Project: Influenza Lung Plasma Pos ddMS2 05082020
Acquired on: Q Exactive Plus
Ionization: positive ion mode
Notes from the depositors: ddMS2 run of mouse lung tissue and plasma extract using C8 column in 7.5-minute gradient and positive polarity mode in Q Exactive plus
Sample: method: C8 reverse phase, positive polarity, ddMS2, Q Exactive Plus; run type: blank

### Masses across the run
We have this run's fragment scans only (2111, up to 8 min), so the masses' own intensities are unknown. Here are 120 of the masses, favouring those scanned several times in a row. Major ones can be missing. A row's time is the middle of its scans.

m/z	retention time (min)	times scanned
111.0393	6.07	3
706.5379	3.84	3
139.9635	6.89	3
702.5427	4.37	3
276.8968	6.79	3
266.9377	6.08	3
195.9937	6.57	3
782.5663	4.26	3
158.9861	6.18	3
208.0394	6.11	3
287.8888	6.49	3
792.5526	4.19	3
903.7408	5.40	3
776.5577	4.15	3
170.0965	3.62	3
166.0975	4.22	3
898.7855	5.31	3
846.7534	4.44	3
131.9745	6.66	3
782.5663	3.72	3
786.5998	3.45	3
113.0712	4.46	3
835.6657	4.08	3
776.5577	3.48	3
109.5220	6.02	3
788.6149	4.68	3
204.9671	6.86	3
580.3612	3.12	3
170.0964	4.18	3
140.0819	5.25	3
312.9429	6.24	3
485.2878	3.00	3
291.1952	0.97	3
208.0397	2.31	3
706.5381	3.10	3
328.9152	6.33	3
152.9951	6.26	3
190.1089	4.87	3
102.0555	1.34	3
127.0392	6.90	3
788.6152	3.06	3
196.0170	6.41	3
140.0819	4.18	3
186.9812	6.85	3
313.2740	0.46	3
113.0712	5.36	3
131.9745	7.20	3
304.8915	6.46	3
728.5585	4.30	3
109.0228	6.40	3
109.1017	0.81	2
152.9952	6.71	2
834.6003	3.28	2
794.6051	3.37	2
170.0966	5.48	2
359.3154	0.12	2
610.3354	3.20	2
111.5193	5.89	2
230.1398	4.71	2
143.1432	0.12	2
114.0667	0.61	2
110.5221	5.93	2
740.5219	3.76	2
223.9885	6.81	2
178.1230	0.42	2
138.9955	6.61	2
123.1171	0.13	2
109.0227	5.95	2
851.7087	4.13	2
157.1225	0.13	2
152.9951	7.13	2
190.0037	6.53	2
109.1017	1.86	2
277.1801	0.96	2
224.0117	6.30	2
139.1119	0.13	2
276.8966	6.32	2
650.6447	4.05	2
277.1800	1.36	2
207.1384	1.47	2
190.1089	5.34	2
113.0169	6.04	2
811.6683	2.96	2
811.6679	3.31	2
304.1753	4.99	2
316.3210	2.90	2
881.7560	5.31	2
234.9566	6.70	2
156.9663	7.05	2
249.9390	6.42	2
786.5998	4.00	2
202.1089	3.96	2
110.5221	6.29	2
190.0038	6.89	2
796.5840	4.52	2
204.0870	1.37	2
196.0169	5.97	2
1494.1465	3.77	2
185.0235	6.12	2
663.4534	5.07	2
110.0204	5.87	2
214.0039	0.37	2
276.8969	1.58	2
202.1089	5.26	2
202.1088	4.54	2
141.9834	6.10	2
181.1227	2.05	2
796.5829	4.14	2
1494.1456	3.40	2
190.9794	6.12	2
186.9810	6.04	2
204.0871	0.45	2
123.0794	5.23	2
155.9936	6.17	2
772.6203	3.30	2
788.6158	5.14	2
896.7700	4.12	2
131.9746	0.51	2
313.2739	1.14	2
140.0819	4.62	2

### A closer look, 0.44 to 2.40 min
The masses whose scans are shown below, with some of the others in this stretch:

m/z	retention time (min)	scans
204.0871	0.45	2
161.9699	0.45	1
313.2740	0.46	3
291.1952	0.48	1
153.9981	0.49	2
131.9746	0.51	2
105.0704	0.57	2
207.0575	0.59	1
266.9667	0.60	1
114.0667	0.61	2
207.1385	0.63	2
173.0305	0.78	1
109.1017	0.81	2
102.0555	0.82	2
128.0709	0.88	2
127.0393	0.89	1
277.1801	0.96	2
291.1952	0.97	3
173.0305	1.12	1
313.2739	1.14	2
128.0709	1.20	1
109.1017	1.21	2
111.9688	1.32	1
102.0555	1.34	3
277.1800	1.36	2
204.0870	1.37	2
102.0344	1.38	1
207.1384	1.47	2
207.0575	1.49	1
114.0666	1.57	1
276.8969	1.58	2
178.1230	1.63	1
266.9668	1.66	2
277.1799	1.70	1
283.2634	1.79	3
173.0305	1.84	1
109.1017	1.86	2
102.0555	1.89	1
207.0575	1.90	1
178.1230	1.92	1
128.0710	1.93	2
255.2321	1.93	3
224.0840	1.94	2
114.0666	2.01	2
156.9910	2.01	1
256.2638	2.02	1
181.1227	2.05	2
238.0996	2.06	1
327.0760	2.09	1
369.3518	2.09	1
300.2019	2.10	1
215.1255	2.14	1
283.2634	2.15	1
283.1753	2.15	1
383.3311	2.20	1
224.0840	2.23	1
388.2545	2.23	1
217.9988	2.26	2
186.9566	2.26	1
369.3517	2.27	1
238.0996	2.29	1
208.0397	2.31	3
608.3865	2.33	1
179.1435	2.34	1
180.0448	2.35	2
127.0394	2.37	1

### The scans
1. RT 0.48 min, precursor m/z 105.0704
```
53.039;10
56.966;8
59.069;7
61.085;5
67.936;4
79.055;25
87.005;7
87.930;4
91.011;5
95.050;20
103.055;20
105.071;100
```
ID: Ion formula C8H9+; adduct and structure open.

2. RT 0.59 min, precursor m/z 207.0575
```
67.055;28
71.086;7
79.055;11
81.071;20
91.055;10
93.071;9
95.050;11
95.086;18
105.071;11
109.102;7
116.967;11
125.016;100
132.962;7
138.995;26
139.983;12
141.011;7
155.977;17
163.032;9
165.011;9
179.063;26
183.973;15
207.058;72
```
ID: Tentative composition C12H12ClO+. This ion alone may not settle the call.
Peaks: 207.058 = precursor; 179.063 = C11H12Cl+; 165.011 = C9H6ClO+; 163.032 = C10H8Cl+; 141.011 = C7H6ClO+; 138.995 = C7H4ClO+; 125.016 = C7H6Cl+; 105.071 = C8H9+; 95.050 = C6H7O+; 93.071 = C7H9+; 91.055 = C7H7+; 81.071 = C6H9+; 79.055 = C6H7+; 67.055 = C5H7+

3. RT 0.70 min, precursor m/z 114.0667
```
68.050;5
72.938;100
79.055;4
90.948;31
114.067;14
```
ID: Tentative composition C4H8N3O+. Much of the strong signal is not assigned to this ion.

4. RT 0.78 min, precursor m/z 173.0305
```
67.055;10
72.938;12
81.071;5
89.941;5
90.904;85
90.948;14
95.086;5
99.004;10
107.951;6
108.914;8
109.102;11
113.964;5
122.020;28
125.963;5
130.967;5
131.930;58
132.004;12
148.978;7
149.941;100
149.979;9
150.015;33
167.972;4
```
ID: Reads as inorganic or metal-containing ion. This scan alone may not settle the call.

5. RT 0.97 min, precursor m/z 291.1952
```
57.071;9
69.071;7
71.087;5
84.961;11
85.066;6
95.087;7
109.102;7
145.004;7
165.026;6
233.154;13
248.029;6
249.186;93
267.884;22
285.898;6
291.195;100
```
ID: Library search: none. Candidate ion formulas, none certain: C18H27O3+, score 0.66. If C18H27O3+: fragments: 249.186 C16H25O2+, 233.154 C15H21O2+, 109.102 C8H13+, 95.087 C7H11+, 85.066 C5H9O+, 71.087 C5H11+, 69.071 C5H9+, 57.071 C4H9+. Precursor loses C2H2O to 249.186.

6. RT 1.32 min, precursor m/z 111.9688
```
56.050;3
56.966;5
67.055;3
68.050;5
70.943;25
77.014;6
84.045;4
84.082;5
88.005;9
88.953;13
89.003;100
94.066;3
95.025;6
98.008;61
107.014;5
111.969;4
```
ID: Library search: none. No formula scored well.

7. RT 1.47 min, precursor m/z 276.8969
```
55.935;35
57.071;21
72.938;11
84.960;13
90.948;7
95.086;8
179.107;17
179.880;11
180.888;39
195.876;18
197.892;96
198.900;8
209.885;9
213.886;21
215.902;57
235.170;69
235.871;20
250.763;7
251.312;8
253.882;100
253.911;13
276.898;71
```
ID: Reads as inorganic or metal-containing ion.

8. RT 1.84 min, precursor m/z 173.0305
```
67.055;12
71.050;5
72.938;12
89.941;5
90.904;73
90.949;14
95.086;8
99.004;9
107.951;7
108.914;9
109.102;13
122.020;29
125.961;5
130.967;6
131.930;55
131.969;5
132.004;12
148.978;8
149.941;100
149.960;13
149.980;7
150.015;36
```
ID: Reads as inorganic or metal-containing ion. This scan alone may not settle the call.

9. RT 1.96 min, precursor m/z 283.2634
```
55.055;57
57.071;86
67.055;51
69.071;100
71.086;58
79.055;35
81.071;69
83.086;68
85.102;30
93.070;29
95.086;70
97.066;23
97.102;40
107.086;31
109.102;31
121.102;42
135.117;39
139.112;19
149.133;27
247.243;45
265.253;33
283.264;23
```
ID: Lipid FA 18:1 (C18H34O2, [M+H]+), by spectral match. Compound class: fatty acid.
Peaks: 283.264 = precursor; 149.133 = C11H17+; 139.112 = C9H15O+; 135.117 = C10H15+; 121.102 = C9H13+; 109.102 = C8H13+; 107.086 = C8H11+; 97.102 = C7H13+; 97.066 = C6H9O+; 95.086 = C7H11+; 93.070 = C7H9+; 85.102 = C6H13+; 83.086 = C6H11+; 81.071 = C6H9+; 79.055 = C6H7+; 71.086 = C5H11+; 69.071 = C5H9+; 67.055 = C5H7+; 57.071 = C4H9+; 55.055 = C4H7+

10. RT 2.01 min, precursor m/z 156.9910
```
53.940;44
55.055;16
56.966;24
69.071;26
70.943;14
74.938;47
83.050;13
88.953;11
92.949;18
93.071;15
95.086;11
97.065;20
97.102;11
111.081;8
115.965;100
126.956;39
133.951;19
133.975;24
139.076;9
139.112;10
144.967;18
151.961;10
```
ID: Reads as inorganic or metal-containing ion.

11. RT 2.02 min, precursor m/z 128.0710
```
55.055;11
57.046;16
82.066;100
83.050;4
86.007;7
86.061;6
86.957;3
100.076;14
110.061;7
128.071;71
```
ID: Ion formula C6H10NO2+; adduct and structure open.
Peaks: 128.071 = precursor; 110.061 = C6H8NO+; 100.076 = C5H10NO+; 86.061 = C4H8NO+; 82.066 = C5H8N+; 55.055 = C4H7+

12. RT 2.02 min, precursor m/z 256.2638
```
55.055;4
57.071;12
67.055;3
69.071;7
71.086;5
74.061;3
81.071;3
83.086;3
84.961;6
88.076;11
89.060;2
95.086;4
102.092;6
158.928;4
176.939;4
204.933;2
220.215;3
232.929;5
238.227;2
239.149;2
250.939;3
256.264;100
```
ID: [M+H]+ of C16H33NO; a weak lead is Palmitamide, CCCCCCCCCCCCCCCC(N)=O or something close to it.
Peaks: 256.264 = precursor; 102.092 = C5H12NO+; 95.086 = C7H11+; 88.076 = C4H10NO+; 83.086 = C6H11+; 81.071 = C6H9+; 74.061 = C3H8NO+; 71.086 = C5H11+; 69.071 = C5H9+; 67.055 = C5H7+; 57.071 = C4H9+; 55.055 = C4H7+

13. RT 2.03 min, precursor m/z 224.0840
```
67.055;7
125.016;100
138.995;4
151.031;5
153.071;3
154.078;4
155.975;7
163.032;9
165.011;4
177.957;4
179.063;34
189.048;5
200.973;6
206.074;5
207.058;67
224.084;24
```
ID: Ion formula C12H15ClNO+; adduct and structure open. Class: Benzene and substituted derivatives.
Peaks: 224.084 = precursor; 207.058 = C12H12ClO+; 206.074 = C12H13ClN+; 189.048 = C12H10Cl+; 179.063 = C11H12Cl+; 163.032 = C10H8Cl+; 151.031 = C9H8Cl+; 125.016 = C7H6Cl+; 67.055 = C5H7+

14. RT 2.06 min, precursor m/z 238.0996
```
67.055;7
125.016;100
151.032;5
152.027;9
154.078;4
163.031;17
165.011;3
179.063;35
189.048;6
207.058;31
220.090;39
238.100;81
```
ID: Neutral formula C13H16ClNO ([M+H]+); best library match Ketamine, SMILES CNC1(c2ccccc2Cl)CCCCC1=O. A positional isomer or stereoisomer could give the same spectrum. Class: Benzenoids / Benzene and substituted derivatives.
Peaks: 238.100 = precursor; 220.090 = C13H15ClN+; 207.058 = C12H12ClO+; 189.048 = C12H10Cl+; 179.063 = C11H12Cl+; 165.011 = C9H6ClO+; 163.031 = C10H8Cl+; 152.027 = C8H7ClN+; 151.032 = C9H8Cl+; 125.016 = C7H6Cl+ chlorobenzyl; 67.055 = C5H7+

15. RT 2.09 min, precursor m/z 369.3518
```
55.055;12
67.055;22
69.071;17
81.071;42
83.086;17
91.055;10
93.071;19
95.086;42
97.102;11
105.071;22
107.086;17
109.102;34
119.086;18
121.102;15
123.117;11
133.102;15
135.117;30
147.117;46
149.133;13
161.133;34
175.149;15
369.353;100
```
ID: Ion formula C27H45+; adduct and structure open. Class: Steroids and steroid derivatives.
Peaks: 369.353 = precursor; 175.149 = C13H19+; 161.133 = C12H17+; 149.133 = C11H17+; 147.117 = C11H15+; 135.117 = C10H15+; 133.102 = C10H13+; 123.117 = C9H15+; 121.102 = C9H13+; 119.086 = C9H11+; 109.102 = C8H13+; 107.086 = C8H11+; 105.071 = C8H9+; 97.102 = C7H13+; 95.086 = C7H11+; 93.071 = C7H9+; 91.055 = C7H7+; 83.086 = C6H11+; 81.071 = C6H9+; 69.071 = C5H9+; 67.055 = C5H7+; 55.055 = C4H7+

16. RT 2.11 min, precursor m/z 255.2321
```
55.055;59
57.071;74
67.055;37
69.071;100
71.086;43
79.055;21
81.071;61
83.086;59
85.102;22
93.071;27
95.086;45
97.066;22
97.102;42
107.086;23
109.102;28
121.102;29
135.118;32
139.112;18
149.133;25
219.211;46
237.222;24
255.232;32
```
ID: Ion formula C16H31O2+; adduct and structure open. Class: Fatty Acyls.
Peaks: 255.232 = precursor; 219.211 = C16H27+; 139.112 = C9H15O+; 135.118 = C10H15+; 121.102 = C9H13+; 109.102 = C8H13+; 107.086 = C8H11+; 97.102 = C7H13+; 97.066 = C6H9O+; 95.086 = C7H11+; 93.071 = C7H9+; 85.102 = C6H13+; 83.086 = C6H11+; 81.071 = C6H9+; 79.055 = C6H7+; 71.086 = C5H11+; 69.071 = C5H9+; 67.055 = C5H7+; 57.071 = C4H9+; 55.055 = C4H7+

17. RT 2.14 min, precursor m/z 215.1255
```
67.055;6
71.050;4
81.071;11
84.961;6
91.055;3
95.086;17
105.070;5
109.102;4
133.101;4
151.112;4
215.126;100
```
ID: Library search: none. Candidate ion formulas, none certain: C9H20NaO4+, score 0.12.

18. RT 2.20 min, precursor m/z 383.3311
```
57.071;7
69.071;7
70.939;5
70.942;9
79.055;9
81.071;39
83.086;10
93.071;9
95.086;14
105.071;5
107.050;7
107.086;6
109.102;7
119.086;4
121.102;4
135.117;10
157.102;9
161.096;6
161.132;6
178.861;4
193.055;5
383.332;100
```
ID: Ion formula C27H43O+; adduct and structure open. Class: Steroids and steroid derivatives.
Ranked candidates for C27H42O [M+H]+: 3,5-cholestadien-7-one, CC(C)CCCC(C)C1CCC2C3C(=O)C=C4C=CCCC4(C)C3CCC12C, p=0.25; CC(C)CCCC(C)C1CCC2C3=CC=C4CC(=O)CCC4(C)C3CCC21C, p=0.15; CC(C)CCCC(C)C1CCC2C3=CC(=O)C45CC4CCC5(C)C3CCC21C, p=0.11; CC(C)CCCC(C)C1CCC2C3CC(=O)C4=CC=CCC4(C)C3CCC12C, p=0.06; none of these, p=0.43
Peaks: 383.332 = precursor; 161.096 = C11H13O+; 157.102 = C12H13+; 135.117 = C10H15+; 121.102 = C9H13+; 119.086 = C9H11+; 109.102 = C8H13+; 107.086 = C8H11+; 107.050 = C7H7O+; 105.071 = C8H9+; 95.086 = C7H11+; 93.071 = C7H9+; 83.086 = C6H11+; 81.071 = C6H9+; 79.055 = C6H7+; 69.071 = C5H9+; 57.071 = C4H9+

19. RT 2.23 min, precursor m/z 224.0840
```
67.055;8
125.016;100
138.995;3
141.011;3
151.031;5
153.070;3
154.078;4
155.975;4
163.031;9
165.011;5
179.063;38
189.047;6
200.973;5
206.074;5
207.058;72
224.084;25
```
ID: Tentative: Norketamine (C12H14ClNO, [M+H]+), NC1(c2ccccc2Cl)CCCCC1=O, or a close isomer. Class: Benzenoids > Benzene and substituted derivatives.
Peaks: 224.084 = precursor; 207.058 = C12H12ClO+; 206.074 = C12H13ClN+; 189.047 = C12H10Cl+; 179.063 = C11H12Cl+; 165.011 = C9H6ClO+; 163.031 = C10H8Cl+; 151.031 = C9H8Cl+; 141.011 = C7H6ClO+; 138.995 = C7H4ClO+; 125.016 = C7H6Cl+; 67.055 = C5H7+

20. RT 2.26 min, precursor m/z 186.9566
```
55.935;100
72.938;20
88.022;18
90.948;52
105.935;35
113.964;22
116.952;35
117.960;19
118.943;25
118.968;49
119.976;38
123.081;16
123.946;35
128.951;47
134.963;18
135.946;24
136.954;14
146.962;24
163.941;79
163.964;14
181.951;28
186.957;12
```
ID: Reads as inorganic or metal-containing ion.

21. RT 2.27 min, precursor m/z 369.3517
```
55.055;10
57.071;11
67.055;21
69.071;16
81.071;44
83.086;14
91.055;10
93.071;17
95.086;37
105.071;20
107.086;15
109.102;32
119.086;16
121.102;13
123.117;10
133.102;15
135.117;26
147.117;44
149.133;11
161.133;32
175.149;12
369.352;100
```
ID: Ion formula C27H45+; adduct and structure open. Class: Steroids and steroid derivatives.
Peaks: 369.352 = precursor; 175.149 = C13H19+; 161.133 = C12H17+; 149.133 = C11H17+; 147.117 = C11H15+; 135.117 = C10H15+; 133.102 = C10H13+; 123.117 = C9H15+; 121.102 = C9H13+; 119.086 = C9H11+; 109.102 = C8H13+; 107.086 = C8H11+; 105.071 = C8H9+; 95.086 = C7H11+; 93.071 = C7H9+; 91.055 = C7H7+; 83.086 = C6H11+; 81.071 = C6H9+; 69.071 = C5H9+; 67.055 = C5H7+; 57.071 = C4H9+; 55.055 = C4H7+

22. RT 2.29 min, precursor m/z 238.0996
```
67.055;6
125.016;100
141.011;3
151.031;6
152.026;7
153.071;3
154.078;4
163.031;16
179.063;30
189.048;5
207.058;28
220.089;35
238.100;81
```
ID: C13H16ClNO, seen as [M+H]+. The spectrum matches Ketamine, CNC1(c2ccccc2Cl)CCCCC1=O (MSI level 2). Class: Benzenoids / Benzene and substituted derivatives.
Peaks: 238.100 = precursor; 220.089 = C13H15ClN+; 207.058 = C12H12ClO+; 189.048 = C12H10Cl+; 179.063 = C11H12Cl+; 163.031 = C10H8Cl+; 152.026 = C8H7ClN+; 151.031 = C9H8Cl+; 141.011 = C7H6ClO+; 125.016 = C7H6Cl+ chlorobenzyl; 67.055 = C5H7+

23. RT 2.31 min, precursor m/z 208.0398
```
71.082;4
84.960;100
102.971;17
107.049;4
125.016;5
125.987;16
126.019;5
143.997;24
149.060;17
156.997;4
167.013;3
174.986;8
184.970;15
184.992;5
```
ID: Reads as inorganic or metal-containing ion.

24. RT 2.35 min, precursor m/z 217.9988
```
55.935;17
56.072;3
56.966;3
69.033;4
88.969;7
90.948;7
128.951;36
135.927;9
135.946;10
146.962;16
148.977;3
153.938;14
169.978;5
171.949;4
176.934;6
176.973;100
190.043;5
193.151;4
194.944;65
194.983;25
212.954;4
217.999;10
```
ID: Reads as inorganic or metal-containing ion.

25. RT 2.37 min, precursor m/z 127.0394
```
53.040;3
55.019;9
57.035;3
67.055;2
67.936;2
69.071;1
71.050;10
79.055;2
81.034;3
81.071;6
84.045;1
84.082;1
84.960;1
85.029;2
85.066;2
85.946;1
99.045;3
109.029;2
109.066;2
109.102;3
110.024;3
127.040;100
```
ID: Ion formula C6H7O3+; adduct and structure open.
Peaks: 127.040 = precursor; 109.029 = C6H5O2+; 99.045 = C5H7O2+; 85.029 = C4H5O2+; 81.034 = C5H5O+; 71.050 = C4H7O+; 57.035 = C3H5O+; 55.019 = C3H3O+; 53.040 = C4H5+

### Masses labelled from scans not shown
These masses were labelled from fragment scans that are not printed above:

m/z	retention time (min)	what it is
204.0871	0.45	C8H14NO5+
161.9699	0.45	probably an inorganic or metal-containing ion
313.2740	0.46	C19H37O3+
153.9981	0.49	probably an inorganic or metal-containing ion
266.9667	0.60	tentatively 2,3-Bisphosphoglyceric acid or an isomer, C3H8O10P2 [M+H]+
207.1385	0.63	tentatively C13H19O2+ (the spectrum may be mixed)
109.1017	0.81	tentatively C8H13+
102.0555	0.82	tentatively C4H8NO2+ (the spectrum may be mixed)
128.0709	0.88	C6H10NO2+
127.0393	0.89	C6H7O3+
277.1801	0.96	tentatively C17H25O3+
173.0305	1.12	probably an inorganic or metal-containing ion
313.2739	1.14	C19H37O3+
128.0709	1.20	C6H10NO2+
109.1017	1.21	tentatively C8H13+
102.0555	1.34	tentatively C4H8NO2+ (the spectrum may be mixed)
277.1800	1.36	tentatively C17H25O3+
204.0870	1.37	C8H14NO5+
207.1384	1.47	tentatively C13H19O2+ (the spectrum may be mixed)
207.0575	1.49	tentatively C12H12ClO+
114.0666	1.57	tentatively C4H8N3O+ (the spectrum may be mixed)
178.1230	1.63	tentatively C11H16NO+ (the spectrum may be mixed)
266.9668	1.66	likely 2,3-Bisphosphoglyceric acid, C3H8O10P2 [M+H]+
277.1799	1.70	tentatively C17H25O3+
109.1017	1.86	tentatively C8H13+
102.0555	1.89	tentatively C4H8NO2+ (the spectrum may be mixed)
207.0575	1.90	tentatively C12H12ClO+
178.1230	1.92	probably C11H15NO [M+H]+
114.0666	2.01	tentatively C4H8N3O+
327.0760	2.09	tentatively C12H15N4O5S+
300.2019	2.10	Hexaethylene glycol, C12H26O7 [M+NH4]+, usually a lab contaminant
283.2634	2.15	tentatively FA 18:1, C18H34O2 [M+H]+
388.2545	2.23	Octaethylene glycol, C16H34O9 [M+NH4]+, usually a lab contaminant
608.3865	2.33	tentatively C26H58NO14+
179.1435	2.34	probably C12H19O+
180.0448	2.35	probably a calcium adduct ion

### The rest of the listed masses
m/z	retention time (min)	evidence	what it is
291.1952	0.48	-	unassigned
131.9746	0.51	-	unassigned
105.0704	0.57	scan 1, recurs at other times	probably C8H9+ (perhaps background, or a peak's tail)
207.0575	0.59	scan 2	tentatively C12H12ClO+
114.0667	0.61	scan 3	tentatively C4H8N3O+ (the spectrum may be mixed)
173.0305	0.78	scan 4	probably an inorganic or metal-containing ion
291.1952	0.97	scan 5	unassigned
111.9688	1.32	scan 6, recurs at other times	unassigned (perhaps background, or a peak's tail)
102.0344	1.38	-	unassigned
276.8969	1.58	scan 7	probably an inorganic or metal-containing ion
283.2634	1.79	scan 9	putatively FA 18:1, C18H34O2 [M+H]+
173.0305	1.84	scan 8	probably an inorganic or metal-containing ion
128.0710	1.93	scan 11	C6H10NO2+
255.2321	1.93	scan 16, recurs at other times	C16H31O2+ (perhaps background, or a peak's tail)
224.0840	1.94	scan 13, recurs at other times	C12H15ClNO+ (perhaps background, or a peak's tail)
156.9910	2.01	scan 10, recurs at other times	probably an inorganic or metal-containing ion (perhaps background, or a peak's tail)
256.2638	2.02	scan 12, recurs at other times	tentatively Palmitamide or an isomer, C16H33NO [M+H]+, usually a lab contaminant (perhaps background, or a peak's tail)
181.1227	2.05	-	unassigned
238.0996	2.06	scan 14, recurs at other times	putatively Ketamine, C13H16ClNO [M+H]+ (perhaps background, or a peak's tail)
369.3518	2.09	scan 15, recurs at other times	C27H45+ (perhaps background, or a peak's tail)
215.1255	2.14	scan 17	unassigned
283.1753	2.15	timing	probably [M+H]+ of the molecule that gives 300.2019 (Hexaethylene glycol), usually a lab contaminant
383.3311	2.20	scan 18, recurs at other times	C27H43O+ (perhaps background, or a peak's tail)
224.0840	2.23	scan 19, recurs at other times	tentatively Norketamine or an isomer, C12H14ClNO [M+H]+ (perhaps background, or a peak's tail)
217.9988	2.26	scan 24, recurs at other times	probably an inorganic or metal-containing ion (perhaps background, or a peak's tail)
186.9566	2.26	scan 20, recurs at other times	probably an inorganic or metal-containing ion (perhaps background, or a peak's tail)
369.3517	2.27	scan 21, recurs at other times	C27H45+ (perhaps background, or a peak's tail)
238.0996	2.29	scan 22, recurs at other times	putatively Ketamine, C13H16ClNO [M+H]+ (perhaps background, or a peak's tail)
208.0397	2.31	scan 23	probably an inorganic or metal-containing ion
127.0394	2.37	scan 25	C6H7O3+

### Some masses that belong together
- At 2.10 min, 2 masses probably come from one molecule, Hexaethylene glycol (C12H26O7), usually a lab contaminant: 300.2019 [M+NH4]+ and 283.1753 [M+H]+.